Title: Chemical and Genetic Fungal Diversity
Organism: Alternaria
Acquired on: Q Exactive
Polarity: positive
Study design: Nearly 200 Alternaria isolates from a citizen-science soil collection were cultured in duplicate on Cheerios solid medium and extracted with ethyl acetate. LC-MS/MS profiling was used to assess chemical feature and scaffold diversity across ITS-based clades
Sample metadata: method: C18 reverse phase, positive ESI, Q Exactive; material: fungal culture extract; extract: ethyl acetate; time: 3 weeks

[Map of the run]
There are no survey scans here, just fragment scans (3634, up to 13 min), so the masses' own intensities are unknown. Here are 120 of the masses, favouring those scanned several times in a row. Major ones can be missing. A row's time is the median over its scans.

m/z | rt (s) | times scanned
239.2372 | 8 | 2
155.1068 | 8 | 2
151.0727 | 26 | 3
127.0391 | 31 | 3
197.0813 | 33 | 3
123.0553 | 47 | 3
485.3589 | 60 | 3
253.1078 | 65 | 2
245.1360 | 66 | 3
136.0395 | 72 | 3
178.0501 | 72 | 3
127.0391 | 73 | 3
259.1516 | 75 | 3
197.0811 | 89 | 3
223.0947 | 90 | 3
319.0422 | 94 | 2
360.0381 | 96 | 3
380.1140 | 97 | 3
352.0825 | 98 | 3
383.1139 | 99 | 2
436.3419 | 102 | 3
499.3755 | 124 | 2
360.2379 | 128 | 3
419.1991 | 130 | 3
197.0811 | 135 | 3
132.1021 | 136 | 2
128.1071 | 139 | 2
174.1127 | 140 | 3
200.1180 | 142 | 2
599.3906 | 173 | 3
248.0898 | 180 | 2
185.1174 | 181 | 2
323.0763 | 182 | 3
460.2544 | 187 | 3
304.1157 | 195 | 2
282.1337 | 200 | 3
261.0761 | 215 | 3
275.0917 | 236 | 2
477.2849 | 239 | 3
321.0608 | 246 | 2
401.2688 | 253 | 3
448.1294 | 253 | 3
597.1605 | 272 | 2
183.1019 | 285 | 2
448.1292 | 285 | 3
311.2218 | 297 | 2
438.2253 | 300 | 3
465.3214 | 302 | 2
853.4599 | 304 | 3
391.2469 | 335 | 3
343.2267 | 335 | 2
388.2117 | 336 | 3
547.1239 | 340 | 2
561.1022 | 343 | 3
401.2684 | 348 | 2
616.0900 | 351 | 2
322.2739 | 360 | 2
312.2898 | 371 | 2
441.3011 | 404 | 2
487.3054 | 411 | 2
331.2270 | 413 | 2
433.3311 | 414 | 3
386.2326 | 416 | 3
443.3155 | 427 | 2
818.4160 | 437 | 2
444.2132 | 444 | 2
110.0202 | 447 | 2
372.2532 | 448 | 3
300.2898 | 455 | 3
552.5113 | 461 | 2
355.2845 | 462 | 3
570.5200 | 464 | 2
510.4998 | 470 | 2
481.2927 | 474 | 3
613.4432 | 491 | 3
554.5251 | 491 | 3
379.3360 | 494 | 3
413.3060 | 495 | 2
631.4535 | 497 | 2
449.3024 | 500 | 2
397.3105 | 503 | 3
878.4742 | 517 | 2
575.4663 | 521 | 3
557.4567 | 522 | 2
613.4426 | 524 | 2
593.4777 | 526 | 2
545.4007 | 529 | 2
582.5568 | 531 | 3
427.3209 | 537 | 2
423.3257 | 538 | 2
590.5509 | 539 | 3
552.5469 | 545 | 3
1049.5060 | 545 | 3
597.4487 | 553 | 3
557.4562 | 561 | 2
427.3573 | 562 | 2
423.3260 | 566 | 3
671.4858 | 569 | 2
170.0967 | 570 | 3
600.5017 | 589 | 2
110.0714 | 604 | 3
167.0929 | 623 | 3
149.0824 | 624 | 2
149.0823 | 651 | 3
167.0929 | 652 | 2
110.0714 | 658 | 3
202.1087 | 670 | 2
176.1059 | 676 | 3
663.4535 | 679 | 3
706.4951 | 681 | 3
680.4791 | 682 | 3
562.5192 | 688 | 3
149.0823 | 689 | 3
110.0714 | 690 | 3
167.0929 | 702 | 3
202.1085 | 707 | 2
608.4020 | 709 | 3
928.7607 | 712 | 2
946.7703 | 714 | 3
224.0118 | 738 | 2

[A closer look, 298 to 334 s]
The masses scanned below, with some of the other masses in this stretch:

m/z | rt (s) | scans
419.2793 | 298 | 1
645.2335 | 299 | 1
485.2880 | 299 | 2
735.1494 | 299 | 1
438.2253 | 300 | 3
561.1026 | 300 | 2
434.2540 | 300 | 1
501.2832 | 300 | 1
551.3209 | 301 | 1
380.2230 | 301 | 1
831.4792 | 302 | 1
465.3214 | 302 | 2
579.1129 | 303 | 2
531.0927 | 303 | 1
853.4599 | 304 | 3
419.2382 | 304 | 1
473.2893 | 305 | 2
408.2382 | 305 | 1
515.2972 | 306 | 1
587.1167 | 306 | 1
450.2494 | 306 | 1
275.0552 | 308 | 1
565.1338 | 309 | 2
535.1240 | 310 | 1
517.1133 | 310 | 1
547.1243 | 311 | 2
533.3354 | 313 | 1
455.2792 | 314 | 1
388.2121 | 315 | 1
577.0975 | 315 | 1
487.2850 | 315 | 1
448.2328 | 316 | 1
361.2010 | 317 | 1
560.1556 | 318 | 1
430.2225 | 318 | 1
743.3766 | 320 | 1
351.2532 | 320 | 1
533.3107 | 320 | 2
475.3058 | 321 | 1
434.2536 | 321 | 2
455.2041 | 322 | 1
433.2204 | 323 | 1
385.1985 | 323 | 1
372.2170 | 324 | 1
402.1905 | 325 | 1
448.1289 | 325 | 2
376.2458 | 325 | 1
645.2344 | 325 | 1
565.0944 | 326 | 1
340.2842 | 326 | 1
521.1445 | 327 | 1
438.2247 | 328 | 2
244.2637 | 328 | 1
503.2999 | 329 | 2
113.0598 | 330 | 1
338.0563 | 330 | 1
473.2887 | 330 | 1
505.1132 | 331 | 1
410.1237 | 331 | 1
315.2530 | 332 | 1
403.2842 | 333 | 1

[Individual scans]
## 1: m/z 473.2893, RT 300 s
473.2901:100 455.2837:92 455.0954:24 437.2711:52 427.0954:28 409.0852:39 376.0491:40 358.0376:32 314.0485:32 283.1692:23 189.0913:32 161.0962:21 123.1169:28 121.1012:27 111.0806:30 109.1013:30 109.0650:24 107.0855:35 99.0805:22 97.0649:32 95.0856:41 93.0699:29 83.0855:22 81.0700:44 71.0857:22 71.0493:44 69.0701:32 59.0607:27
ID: Composition C28H41O6+; not identified further. A better scan would help confirm this.
Fragment ions:
- m/z 473.2901 C28H41O6+ precursor
- m/z 283.1692 C19H23O2+
- m/z 189.0913 C12H13O2+
- m/z 161.0962 C11H13O+
- m/z 123.1169 C9H15+
- m/z 111.0806 C7H11O+
- m/z 109.1013 C8H13+
- m/z 109.0650 C7H9O+
- m/z 107.0855 C8H11+
- m/z 99.0805 C6H11O+
- m/z 97.0649 C6H9O+
- m/z 95.0856 C7H11+
- m/z 93.0699 C7H9+
- m/z 83.0855 C6H11+
- m/z 81.0700 C6H9+
- m/z 71.0857 C5H11+
- m/z 71.0493 C4H7O+
- m/z 69.0701 C5H9+

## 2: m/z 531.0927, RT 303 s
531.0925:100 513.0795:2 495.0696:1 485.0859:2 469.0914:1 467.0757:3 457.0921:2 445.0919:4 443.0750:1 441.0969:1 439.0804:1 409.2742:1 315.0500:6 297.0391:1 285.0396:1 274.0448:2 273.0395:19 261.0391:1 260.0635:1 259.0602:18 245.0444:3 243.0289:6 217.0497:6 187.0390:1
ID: C28H19O11+; most likely C28H18O11 as [M+H]+. No structure assigned.
Ranked candidates for C28H18O11 [M+H]+:
- dialtenuisol, COc1cc(O)c2c(=O)oc3c(-c4c(O)cc5c(c4O)c(=O)oc4cc(O)cc(C)c45)c(O)c(O)cc3c2c1 (16%)
- other (84%)
Fragment ions:
- m/z 531.0925 C28H19O11+ precursor
- m/z 485.0859 C27H17O9+
- m/z 467.0757 C27H15O8+
- m/z 457.0921 C26H17O8+
- m/z 445.0919 C25H17O8+
- m/z 441.0969 C26H17O7+
- m/z 315.0500 C16H11O7+
- m/z 285.0396 C15H9O6+
- m/z 273.0395 C14H9O6+
- m/z 259.0602 C14H11O5+
- m/z 245.0444 C13H9O5+
- m/z 243.0289 C13H7O5+
- m/z 217.0497 C12H9O4+

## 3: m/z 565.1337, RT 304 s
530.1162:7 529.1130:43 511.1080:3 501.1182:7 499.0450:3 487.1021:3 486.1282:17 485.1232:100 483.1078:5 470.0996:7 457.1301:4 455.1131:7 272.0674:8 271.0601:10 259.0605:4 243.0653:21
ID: C29H25O12+; most likely C29H24O12 as [M+H]+. No structure assigned.
Ranked candidates for C29H24O12 [M+H]+:
- COc1cc(O)c(C(=O)O)c(-c2c(C)cc(O)c(O)c2-c2c(O)c(O)cc(C)c2-c2cc(O)cc(O)c2C(=O)O)c1 (in silico) (13%)
- other (87%)
Fragment ions:
- m/z 529.1130 C29H21O10+
- m/z 501.1182 C28H21O9+
- m/z 485.1232 C28H21O8+
- m/z 483.1078 C28H19O8+
- m/z 455.1131 C27H19O7+
- m/z 271.0601 C15H11O5+
- m/z 259.0605 C14H11O5+
- m/z 243.0653 C14H11O4+

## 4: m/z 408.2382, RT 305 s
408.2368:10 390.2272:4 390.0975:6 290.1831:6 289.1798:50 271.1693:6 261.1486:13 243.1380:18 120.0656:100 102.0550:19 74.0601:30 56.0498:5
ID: C22H34NO6+; most likely C22H33NO6 as [M+H]+. No structure assigned.
Fragment ions:
- m/z 408.2368 C22H34NO6+ precursor
- m/z 390.2272 C22H32NO5+
- m/z 289.1798 C18H25O3+
- m/z 271.1693 C18H23O2+
- m/z 261.1486 C16H21O3+
- m/z 243.1380 C16H19O2+
- m/z 120.0656 C4H10NO3+
- m/z 102.0550 C4H8NO2+
- m/z 74.0601 C3H8NO+
- m/z 56.0498 C3H6N+

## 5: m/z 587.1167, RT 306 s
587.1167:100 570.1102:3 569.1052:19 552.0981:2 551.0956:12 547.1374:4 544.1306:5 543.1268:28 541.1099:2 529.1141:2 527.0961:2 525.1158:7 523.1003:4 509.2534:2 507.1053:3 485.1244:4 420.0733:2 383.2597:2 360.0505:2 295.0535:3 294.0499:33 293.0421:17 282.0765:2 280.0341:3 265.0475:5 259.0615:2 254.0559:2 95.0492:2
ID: Comes out with scan 3, and the two masses fit one molecule, C29H24O12, as [M+H]+ there and [M+Na]+ here. So this ion is probably C29H24NaO12+.
Fragment ions:
- m/z 587.1167 C29H24NaO12+ precursor
- m/z 569.1052 C29H22NaO11+
- m/z 543.1268 C28H24NaO10+
- m/z 541.1099 C28H22NaO10+
- m/z 529.1141 C29H21O10+
- m/z 527.0961 C27H20NaO10+
- m/z 525.1158 C28H22NaO9+
- m/z 523.1003 C28H20NaO9+
- m/z 507.1053 C28H20NaO8+
- m/z 485.1244 C28H21O8+
- m/z 294.0499 C15H11NaO5+•
- m/z 293.0421 C15H10NaO5+
- m/z 265.0475 C14H10NaO4+
- m/z 95.0492 C6H7O+

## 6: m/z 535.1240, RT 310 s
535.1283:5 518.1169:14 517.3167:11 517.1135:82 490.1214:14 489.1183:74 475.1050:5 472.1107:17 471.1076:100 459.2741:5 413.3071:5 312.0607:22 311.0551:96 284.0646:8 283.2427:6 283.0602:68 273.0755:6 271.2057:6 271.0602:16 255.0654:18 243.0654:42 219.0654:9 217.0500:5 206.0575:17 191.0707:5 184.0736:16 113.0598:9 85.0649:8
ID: C28H23O11+; most likely C28H22O11 as [M+H]+. No structure assigned.
Ranked candidates for C28H22O11 [M+H]+:
- ustilaginoidin I, Cc1cc(=O)c2c(O)c3c(cc2o1)C(c1c(O)cc(O)c2c(O)c4c(cc12)OC(CO)CC4=O)C(O)=CC3O (19%)
- other (81%)
Fragment ions:
- m/z 535.1283 C28H23O11+ precursor
- m/z 517.1135 C28H21O10+
- m/z 489.1183 C27H21O9+
- m/z 471.1076 C27H19O8+
- m/z 311.0551 C17H11O6+
- m/z 283.0602 C16H11O5+
- m/z 273.0755 C15H13O5+
- m/z 271.0602 C15H11O5+
- m/z 255.0654 C15H11O4+
- m/z 243.0654 C14H11O4+
- m/z 219.0654 C12H11O4+
- m/z 217.0500 C12H9O4+
- m/z 206.0575 C11H10O4+•
- m/z 191.0707 C11H11O3+
- m/z 113.0598 C6H9O2+
- m/z 85.0649 C5H9O+

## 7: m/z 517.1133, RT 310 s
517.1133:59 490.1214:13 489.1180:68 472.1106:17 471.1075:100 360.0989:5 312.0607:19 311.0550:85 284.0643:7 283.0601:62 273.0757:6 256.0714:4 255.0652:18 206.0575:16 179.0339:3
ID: Comes out with scan 6, and together they fit one molecule, C28H22O11, as [M+H]+ there and [M+H-H2O]+ here. That would make the ion C28H21O10+.
Fragment ions:
- m/z 517.1133 C28H21O10+ precursor
- m/z 489.1180 C27H21O9+
- m/z 471.1075 C27H19O8+
- m/z 311.0550 C17H11O6+
- m/z 283.0601 C16H11O5+
- m/z 273.0757 C15H13O5+
- m/z 255.0652 C15H11O4+
- m/z 206.0575 C11H10O4+•

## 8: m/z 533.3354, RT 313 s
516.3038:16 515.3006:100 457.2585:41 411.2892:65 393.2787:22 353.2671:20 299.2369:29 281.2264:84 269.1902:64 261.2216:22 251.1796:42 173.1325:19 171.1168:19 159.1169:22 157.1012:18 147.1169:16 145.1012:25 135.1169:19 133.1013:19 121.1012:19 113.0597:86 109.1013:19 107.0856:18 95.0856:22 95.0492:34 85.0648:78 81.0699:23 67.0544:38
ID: Fragments with one fitting formula: 173.1325 C13H17+, 171.1168 C13H15+, 159.1169 C12H15+, 157.1012 C12H13+, 147.1169 C11H15+, 145.1012 C11H13+, 135.1169 C10H15+, 133.1013 C10H13+, 113.0597 C6H9O2+, 109.1013 C8H13+, 107.0856 C8H11+, 95.0856 C7H11+, 95.0492 C6H7O+, 85.0648 C5H9O+, 81.0699 C6H9+, 67.0544 C5H7+. Ranked ion formulas (unconfirmed): C26H50N2O7P+ 0.14. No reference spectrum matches.

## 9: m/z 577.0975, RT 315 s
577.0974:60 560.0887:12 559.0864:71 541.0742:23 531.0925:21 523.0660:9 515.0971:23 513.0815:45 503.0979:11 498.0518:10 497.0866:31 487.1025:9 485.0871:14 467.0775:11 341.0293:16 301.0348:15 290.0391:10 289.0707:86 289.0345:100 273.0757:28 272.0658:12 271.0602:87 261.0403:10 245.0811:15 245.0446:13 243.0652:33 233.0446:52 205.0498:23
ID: Composition C29H21O13+; not identified further.
Fragment ions:
- m/z 577.0974 C29H21O13+ precursor
- m/z 559.0864 C29H19O12+
- m/z 531.0925 C28H19O11+
- m/z 523.0660 C29H15O10+
- m/z 515.0971 C28H19O10+
- m/z 513.0815 C28H17O10+
- m/z 503.0979 C27H19O10+
- m/z 497.0866 C28H17O9+
- m/z 487.1025 C27H19O9+
- m/z 485.0871 C27H17O9+
- m/z 467.0775 C27H15O8+
- m/z 341.0293 C17H9O8+
- m/z 301.0348 C15H9O7+
- m/z 289.0707 C15H13O6+
- m/z 289.0345 C14H9O7+
- m/z 273.0757 C15H13O5+
- m/z 271.0602 C15H11O5+
- m/z 261.0403 C13H9O6+
- m/z 245.0811 C14H13O4+
- m/z 245.0446 C13H9O5+
- m/z 243.0652 C14H11O4+
- m/z 233.0446 C12H9O5+
- m/z 205.0498 C11H9O4+

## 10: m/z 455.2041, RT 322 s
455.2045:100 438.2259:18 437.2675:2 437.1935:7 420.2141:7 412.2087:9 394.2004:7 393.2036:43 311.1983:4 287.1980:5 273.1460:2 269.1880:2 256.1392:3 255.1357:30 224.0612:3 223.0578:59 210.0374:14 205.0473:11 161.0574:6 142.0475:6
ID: C24H32NaO7+; most likely C24H32O7 as [M+Na]+. No structure assigned.
Fragment ions:
- m/z 455.2045 C24H32NaO7+ precursor
- m/z 437.1935 C24H30NaO6+
- m/z 393.2036 C23H30NaO4+
- m/z 311.1983 C19H28NaO2+
- m/z 287.1980 C17H28NaO2+
- m/z 273.1460 C15H22NaO3+
- m/z 255.1357 C15H20NaO2+
- m/z 223.0578 C9H12NaO5+
- m/z 205.0473 C9H10NaO4+
- m/z 161.0574 C8H10NaO2+

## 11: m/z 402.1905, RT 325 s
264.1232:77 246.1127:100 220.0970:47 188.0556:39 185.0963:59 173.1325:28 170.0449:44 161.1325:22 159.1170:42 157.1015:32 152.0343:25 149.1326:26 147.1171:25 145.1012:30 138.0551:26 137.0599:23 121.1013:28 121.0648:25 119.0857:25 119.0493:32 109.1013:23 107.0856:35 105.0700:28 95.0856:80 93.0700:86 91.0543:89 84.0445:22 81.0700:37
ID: Ion formula probably C22H28NO6+.
Ranked candidates for C22H27NO6 [M+H]+:
- Tirandalydigin, CC(C=CC(O)=C1C(=O)CNC1=O)=CC(C)C1OC2(C)OC(C=CC23CO3)C1C (20%)
- other (80%)
Fragment ions:
- m/z 264.1232 C14H18NO4+
- m/z 246.1127 C14H16NO3+
- m/z 220.0970 C12H14NO3+
- m/z 188.0556 C7H10NO5+
- m/z 185.0963 C13H13O+
- m/z 173.1325 C13H17+
- m/z 170.0449 C7H8NO4+
- m/z 161.1325 C12H17+
- m/z 159.1170 C12H15+
- m/z 157.1015 C12H13+
- m/z 152.0343 C7H6NO3+
- m/z 149.1326 C11H17+
- m/z 147.1171 C11H15+
- m/z 145.1012 C11H13+
- m/z 138.0551 C7H8NO2+
- m/z 137.0599 C8H9O2+
- m/z 121.0648 C8H9O+
- m/z 119.0857 C9H11+
- m/z 119.0493 C8H7O+
- m/z 109.1013 C8H13+
- m/z 107.0856 C8H11+
- m/z 105.0700 C8H9+
- m/z 95.0856 C7H11+
- m/z 93.0700 C7H9+
- m/z 91.0543 C7H7+
- m/z 84.0445 C4H6NO+
- m/z 81.0700 C6H9+

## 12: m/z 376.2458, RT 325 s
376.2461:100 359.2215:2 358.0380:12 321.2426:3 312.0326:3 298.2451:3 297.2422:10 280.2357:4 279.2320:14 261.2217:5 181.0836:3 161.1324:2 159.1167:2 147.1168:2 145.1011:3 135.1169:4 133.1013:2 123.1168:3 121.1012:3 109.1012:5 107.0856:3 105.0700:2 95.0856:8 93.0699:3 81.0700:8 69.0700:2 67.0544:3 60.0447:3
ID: C20H35NNaO4+; most likely C20H35NO4 as [M+Na]+. No structure assigned. This ion alone may not settle the call.
Fragment ions:
- m/z 376.2461 C20H35NNaO4+ precursor
- m/z 321.2426 C20H33O3+
- m/z 297.2422 C18H33O3+
- m/z 279.2320 C18H31O2+
- m/z 261.2217 C18H29O+
- m/z 181.0836 C8H14NaO3+
- m/z 161.1324 C12H17+
- m/z 159.1167 C12H15+
- m/z 147.1168 C11H15+
- m/z 145.1011 C11H13+
- m/z 135.1169 C10H15+
- m/z 133.1013 C10H13+
- m/z 123.1168 C9H15+
- m/z 109.1012 C8H13+
- m/z 107.0856 C8H11+
- m/z 105.0700 C8H9+
- m/z 95.0856 C7H11+
- m/z 93.0699 C7H9+
- m/z 81.0700 C6H9+
- m/z 69.0700 C5H9+
- m/z 67.0544 C5H7+
- m/z 60.0447 C2H6NO+

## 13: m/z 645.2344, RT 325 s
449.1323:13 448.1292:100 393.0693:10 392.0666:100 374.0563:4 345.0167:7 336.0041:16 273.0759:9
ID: Ion formula probably C33H39O13+. What was isolated is the M+2 isotope of that ion.

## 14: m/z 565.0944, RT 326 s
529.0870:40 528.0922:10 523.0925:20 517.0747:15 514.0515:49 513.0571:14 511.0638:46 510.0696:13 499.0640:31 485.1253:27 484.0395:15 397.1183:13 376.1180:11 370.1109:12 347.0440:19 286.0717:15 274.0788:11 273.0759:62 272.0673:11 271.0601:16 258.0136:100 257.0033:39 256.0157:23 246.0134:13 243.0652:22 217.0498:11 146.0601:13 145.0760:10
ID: Mass differences fit 3 H2O to 511.0638. Fragments with one fitting formula: 145.0760 C9H9N2+. No confident formula. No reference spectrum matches.

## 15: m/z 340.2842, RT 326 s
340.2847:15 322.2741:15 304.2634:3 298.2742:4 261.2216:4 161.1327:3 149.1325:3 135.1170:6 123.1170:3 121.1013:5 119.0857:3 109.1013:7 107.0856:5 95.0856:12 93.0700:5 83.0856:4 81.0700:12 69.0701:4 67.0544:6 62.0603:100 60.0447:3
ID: C20H38NO3+; most likely C20H37NO3 as [M+H]+. No structure assigned.
Fragment ions:
- m/z 340.2847 C20H38NO3+ precursor
- m/z 322.2741 C20H36NO2+
- m/z 298.2742 C18H36NO2+
- m/z 261.2216 C18H29O+
- m/z 135.1170 C10H15+
- m/z 109.1013 C8H13+
- m/z 107.0856 C8H11+
- m/z 95.0856 C7H11+
- m/z 93.0700 C7H9+
- m/z 81.0700 C6H9+
- m/z 69.0701 C5H9+
- m/z 67.0544 C5H7+
- m/z 62.0603 C2H8NO+

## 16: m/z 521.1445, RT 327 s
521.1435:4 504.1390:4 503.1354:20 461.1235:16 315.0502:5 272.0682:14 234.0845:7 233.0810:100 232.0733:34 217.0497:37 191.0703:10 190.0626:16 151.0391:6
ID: C28H25O10+; most likely C28H24O10 as [M+H]+. No structure assigned.
Fragment ions:
- m/z 521.1435 C28H25O10+ precursor
- m/z 503.1354 C28H23O9+
- m/z 461.1235 C26H21O8+
- m/z 315.0502 C16H11O7+
- m/z 272.0682 C15H12O5+•
- m/z 233.0810 C13H13O4+
- m/z 232.0733 C13H12O4+•
- m/z 217.0497 C12H9O4+
- m/z 191.0703 C11H11O3+
- m/z 190.0626 C11H10O3+•
- m/z 151.0391 C8H7O3+

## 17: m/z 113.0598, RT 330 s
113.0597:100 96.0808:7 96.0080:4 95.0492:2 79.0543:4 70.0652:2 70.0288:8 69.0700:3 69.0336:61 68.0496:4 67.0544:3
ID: Tentatively (Hydroxyethyl)methacrylate, C=C(C)C(=O)OCCO (C6H10O3, [M+H-H2O]+).
Ranked candidates for C6H10O3 [M+H-H2O]+:
- (Hydroxyethyl)methacrylate, C=C(C)C(=O)OCCO (67%)
- other (33%)
Fragment ions:
- m/z 113.0597 C6H9O2+ precursor
- m/z 95.0492 C6H7O+
- m/z 69.0700 C5H9+
- m/z 69.0336 C4H5O+
- m/z 67.0544 C5H7+

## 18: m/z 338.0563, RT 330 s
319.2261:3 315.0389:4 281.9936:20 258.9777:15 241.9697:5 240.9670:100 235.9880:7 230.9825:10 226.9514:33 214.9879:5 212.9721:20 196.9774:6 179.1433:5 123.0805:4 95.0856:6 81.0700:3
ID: Reads as inorganic or metal-containing ion.

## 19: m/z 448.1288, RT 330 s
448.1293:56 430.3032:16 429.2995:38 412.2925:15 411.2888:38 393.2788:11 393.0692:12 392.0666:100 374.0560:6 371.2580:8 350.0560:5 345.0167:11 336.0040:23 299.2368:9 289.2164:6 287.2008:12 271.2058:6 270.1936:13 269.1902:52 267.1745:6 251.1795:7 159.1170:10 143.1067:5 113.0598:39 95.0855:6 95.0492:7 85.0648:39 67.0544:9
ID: Mass differences fit C4H8 to 392.0666. Fragments with one fitting formula: 159.1170 C12H15+, 113.0598 C6H9O2+, 95.0855 C7H11+, 95.0492 C6H7O+, 85.0648 C5H9O+, 67.0544 C5H7+. Ranked ion formulas (unconfirmed): C18H28NO8P2+ 0.16. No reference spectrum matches.

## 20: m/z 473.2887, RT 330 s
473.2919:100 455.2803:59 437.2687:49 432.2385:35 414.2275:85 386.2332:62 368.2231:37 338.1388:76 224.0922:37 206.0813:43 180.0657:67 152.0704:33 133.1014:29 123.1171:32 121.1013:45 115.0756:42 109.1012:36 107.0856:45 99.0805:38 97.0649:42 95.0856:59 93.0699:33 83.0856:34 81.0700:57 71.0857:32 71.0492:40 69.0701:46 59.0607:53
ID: Composition C28H41O6+; not identified further. A better scan would help confirm this.
Fragment ions:
- m/z 473.2919 C28H41O6+ precursor
- m/z 455.2803 C28H39O5+
- m/z 437.2687 C28H37O4+
- m/z 133.1014 C10H13+
- m/z 123.1171 C9H15+
- m/z 115.0756 C6H11O2+
- m/z 109.1012 C8H13+
- m/z 107.0856 C8H11+
- m/z 99.0805 C6H11O+
- m/z 97.0649 C6H9O+
- m/z 95.0856 C7H11+
- m/z 93.0699 C7H9+
- m/z 83.0856 C6H11+
- m/z 81.0700 C6H9+
- m/z 71.0857 C5H11+
- m/z 71.0492 C4H7O+
- m/z 69.0701 C5H9+

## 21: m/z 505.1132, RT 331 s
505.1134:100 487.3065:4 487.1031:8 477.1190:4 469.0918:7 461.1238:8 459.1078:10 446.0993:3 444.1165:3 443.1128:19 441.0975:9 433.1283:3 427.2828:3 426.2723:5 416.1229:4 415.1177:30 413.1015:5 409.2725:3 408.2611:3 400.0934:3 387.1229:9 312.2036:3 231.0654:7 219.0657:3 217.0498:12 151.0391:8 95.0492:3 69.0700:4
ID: Composition C27H21O10+; not identified further.
Fragment ions:
- m/z 505.1134 C27H21O10+ precursor
- m/z 487.1031 C27H19O9+
- m/z 477.1190 C26H21O9+
- m/z 469.0918 C27H17O8+
- m/z 461.1238 C26H21O8+
- m/z 459.1078 C26H19O8+
- m/z 443.1128 C26H19O7+
- m/z 441.0975 C26H17O7+
- m/z 433.1283 C25H21O7+
- m/z 415.1177 C25H19O6+
- m/z 413.1015 C25H17O6+
- m/z 387.1229 C24H19O5+
- m/z 231.0654 C13H11O4+
- m/z 219.0657 C12H11O4+
- m/z 217.0498 C12H9O4+
- m/z 151.0391 C8H7O3+
- m/z 95.0492 C6H7O+
- m/z 69.0700 C5H9+

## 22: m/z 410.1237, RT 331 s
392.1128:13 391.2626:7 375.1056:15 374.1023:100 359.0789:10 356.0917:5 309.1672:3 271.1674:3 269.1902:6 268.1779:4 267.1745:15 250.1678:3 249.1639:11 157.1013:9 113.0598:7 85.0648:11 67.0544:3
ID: C22H20NO7+; most likely C22H19NO7 as [M+H]+. No structure assigned.
Fragment ions:
- m/z 392.1128 C22H18NO6+
- m/z 374.1023 C22H16NO5+
- m/z 356.0917 C22H14NO4+
- m/z 157.1013 C12H13+
- m/z 113.0598 C6H9O2+
- m/z 85.0648 C5H9O+

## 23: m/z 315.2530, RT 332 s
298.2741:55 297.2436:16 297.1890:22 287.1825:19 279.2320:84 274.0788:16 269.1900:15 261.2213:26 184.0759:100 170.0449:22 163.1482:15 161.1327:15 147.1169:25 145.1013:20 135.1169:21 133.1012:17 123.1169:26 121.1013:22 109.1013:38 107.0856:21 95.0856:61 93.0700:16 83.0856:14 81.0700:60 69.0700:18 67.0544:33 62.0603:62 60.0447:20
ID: Mass differences fit H2O to 297.2436, 2 H2O to 279.2320, 3 H2O to 261.2213. Fragments with one fitting formula: 123.1169 C9H15+, 109.1013 C8H13+, 107.0856 C8H11+, 95.0856 C7H11+, 93.0700 C7H9+, 83.0856 C6H11+, 81.0700 C6H9+, 69.0700 C5H9+, 67.0544 C5H7+, 62.0603 C2H8NO+, 60.0447 C2H6NO+. No confident formula. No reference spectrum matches.

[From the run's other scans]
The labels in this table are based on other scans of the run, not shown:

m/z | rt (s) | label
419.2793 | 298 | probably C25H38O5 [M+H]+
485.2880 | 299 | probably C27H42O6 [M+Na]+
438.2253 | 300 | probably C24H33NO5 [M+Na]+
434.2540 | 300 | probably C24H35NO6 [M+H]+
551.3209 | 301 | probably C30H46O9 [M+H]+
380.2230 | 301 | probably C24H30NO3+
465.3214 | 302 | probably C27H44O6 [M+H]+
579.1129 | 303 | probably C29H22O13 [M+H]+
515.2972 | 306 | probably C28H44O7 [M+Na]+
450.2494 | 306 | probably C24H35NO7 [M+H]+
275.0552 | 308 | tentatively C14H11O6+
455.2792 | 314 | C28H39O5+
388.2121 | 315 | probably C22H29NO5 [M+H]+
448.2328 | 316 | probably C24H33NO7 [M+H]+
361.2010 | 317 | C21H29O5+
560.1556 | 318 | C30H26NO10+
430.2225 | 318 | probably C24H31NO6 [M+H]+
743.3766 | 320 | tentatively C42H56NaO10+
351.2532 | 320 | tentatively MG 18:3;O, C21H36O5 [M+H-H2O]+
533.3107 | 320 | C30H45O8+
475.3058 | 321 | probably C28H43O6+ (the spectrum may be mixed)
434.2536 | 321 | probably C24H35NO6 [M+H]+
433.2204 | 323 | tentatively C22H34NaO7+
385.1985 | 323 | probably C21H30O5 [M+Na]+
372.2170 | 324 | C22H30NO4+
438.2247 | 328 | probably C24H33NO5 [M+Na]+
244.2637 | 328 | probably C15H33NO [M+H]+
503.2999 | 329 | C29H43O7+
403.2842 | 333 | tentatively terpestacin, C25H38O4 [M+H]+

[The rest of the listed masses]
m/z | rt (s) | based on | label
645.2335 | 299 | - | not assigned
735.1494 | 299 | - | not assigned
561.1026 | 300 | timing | probably [M+H-H2O]+ of the molecule that gives 579.1129 (C29H22O13)
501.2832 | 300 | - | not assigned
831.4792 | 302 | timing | probably [2M+H]+ of the molecule that gives 438.2253 (C24H33NO5)
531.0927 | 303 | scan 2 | probably C28H18O11 [M+H]+
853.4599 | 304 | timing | probably [2M+Na]+ of the molecule that gives 438.2253 (C24H33NO5)
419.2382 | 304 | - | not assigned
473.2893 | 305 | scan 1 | probably C28H41O6+
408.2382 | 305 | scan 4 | probably C22H33NO6 [M+H]+
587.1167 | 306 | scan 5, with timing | probably [M+Na]+ of the molecule that gives 565.1338 (C29H24O12)
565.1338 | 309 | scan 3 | probably C29H24O12 [M+H]+
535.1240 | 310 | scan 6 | probably C28H22O11 [M+H]+
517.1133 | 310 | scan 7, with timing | probably [M+H-H2O]+ of the molecule that gives 535.1240 (C28H22O11)
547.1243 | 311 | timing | probably [M+H-H2O]+ of the molecule that gives 565.1338 (C29H24O12)
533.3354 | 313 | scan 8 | not assigned
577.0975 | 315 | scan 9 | C29H21O13+
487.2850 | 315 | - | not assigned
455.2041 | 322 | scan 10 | probably C24H32O7 [M+Na]+
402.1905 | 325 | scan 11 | tentatively C22H28NO6+
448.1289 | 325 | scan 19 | not assigned
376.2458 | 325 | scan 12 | probably C20H35NO4 [M+Na]+
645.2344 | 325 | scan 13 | perhaps an isotope peak of C33H39O13+
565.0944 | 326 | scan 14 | not assigned
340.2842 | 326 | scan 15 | probably C20H37NO3 [M+H]+
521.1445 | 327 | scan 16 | probably C28H24O10 [M+H]+
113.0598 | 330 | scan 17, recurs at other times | tentatively (Hydroxyethyl)methacrylate, C6H10O3 [M+H-H2O]+, usually a lab contaminant (perhaps background, or a peak's tail)
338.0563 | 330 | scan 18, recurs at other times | probably an inorganic or metal-containing ion (perhaps background, or a peak's tail)
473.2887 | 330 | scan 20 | probably C28H41O6+
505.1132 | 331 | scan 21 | C27H21O10+
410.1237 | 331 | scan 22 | probably C22H19NO7 [M+H]+
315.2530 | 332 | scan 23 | not assigned

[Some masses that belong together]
- At 300 s, 3 masses probably come from one molecule, C24H33NO5: 438.2253 [M+Na]+, 831.4792 [2M+H]+ and 853.4599 [2M+Na]+.
- At 303 s, 2 masses probably come from one molecule, C29H22O13: 579.1129 [M+H]+ and 561.1026 [M+H-H2O]+.
- At 309 s, 3 masses probably come from one molecule, C29H24O12: 565.1338 [M+H]+, 587.1167 [M+Na]+ and 547.1243 [M+H-H2O]+.
- At 310 s, 2 masses probably come from one molecule, C28H22O11: 535.1240 [M+H]+ and 517.1133 [M+H-H2O]+.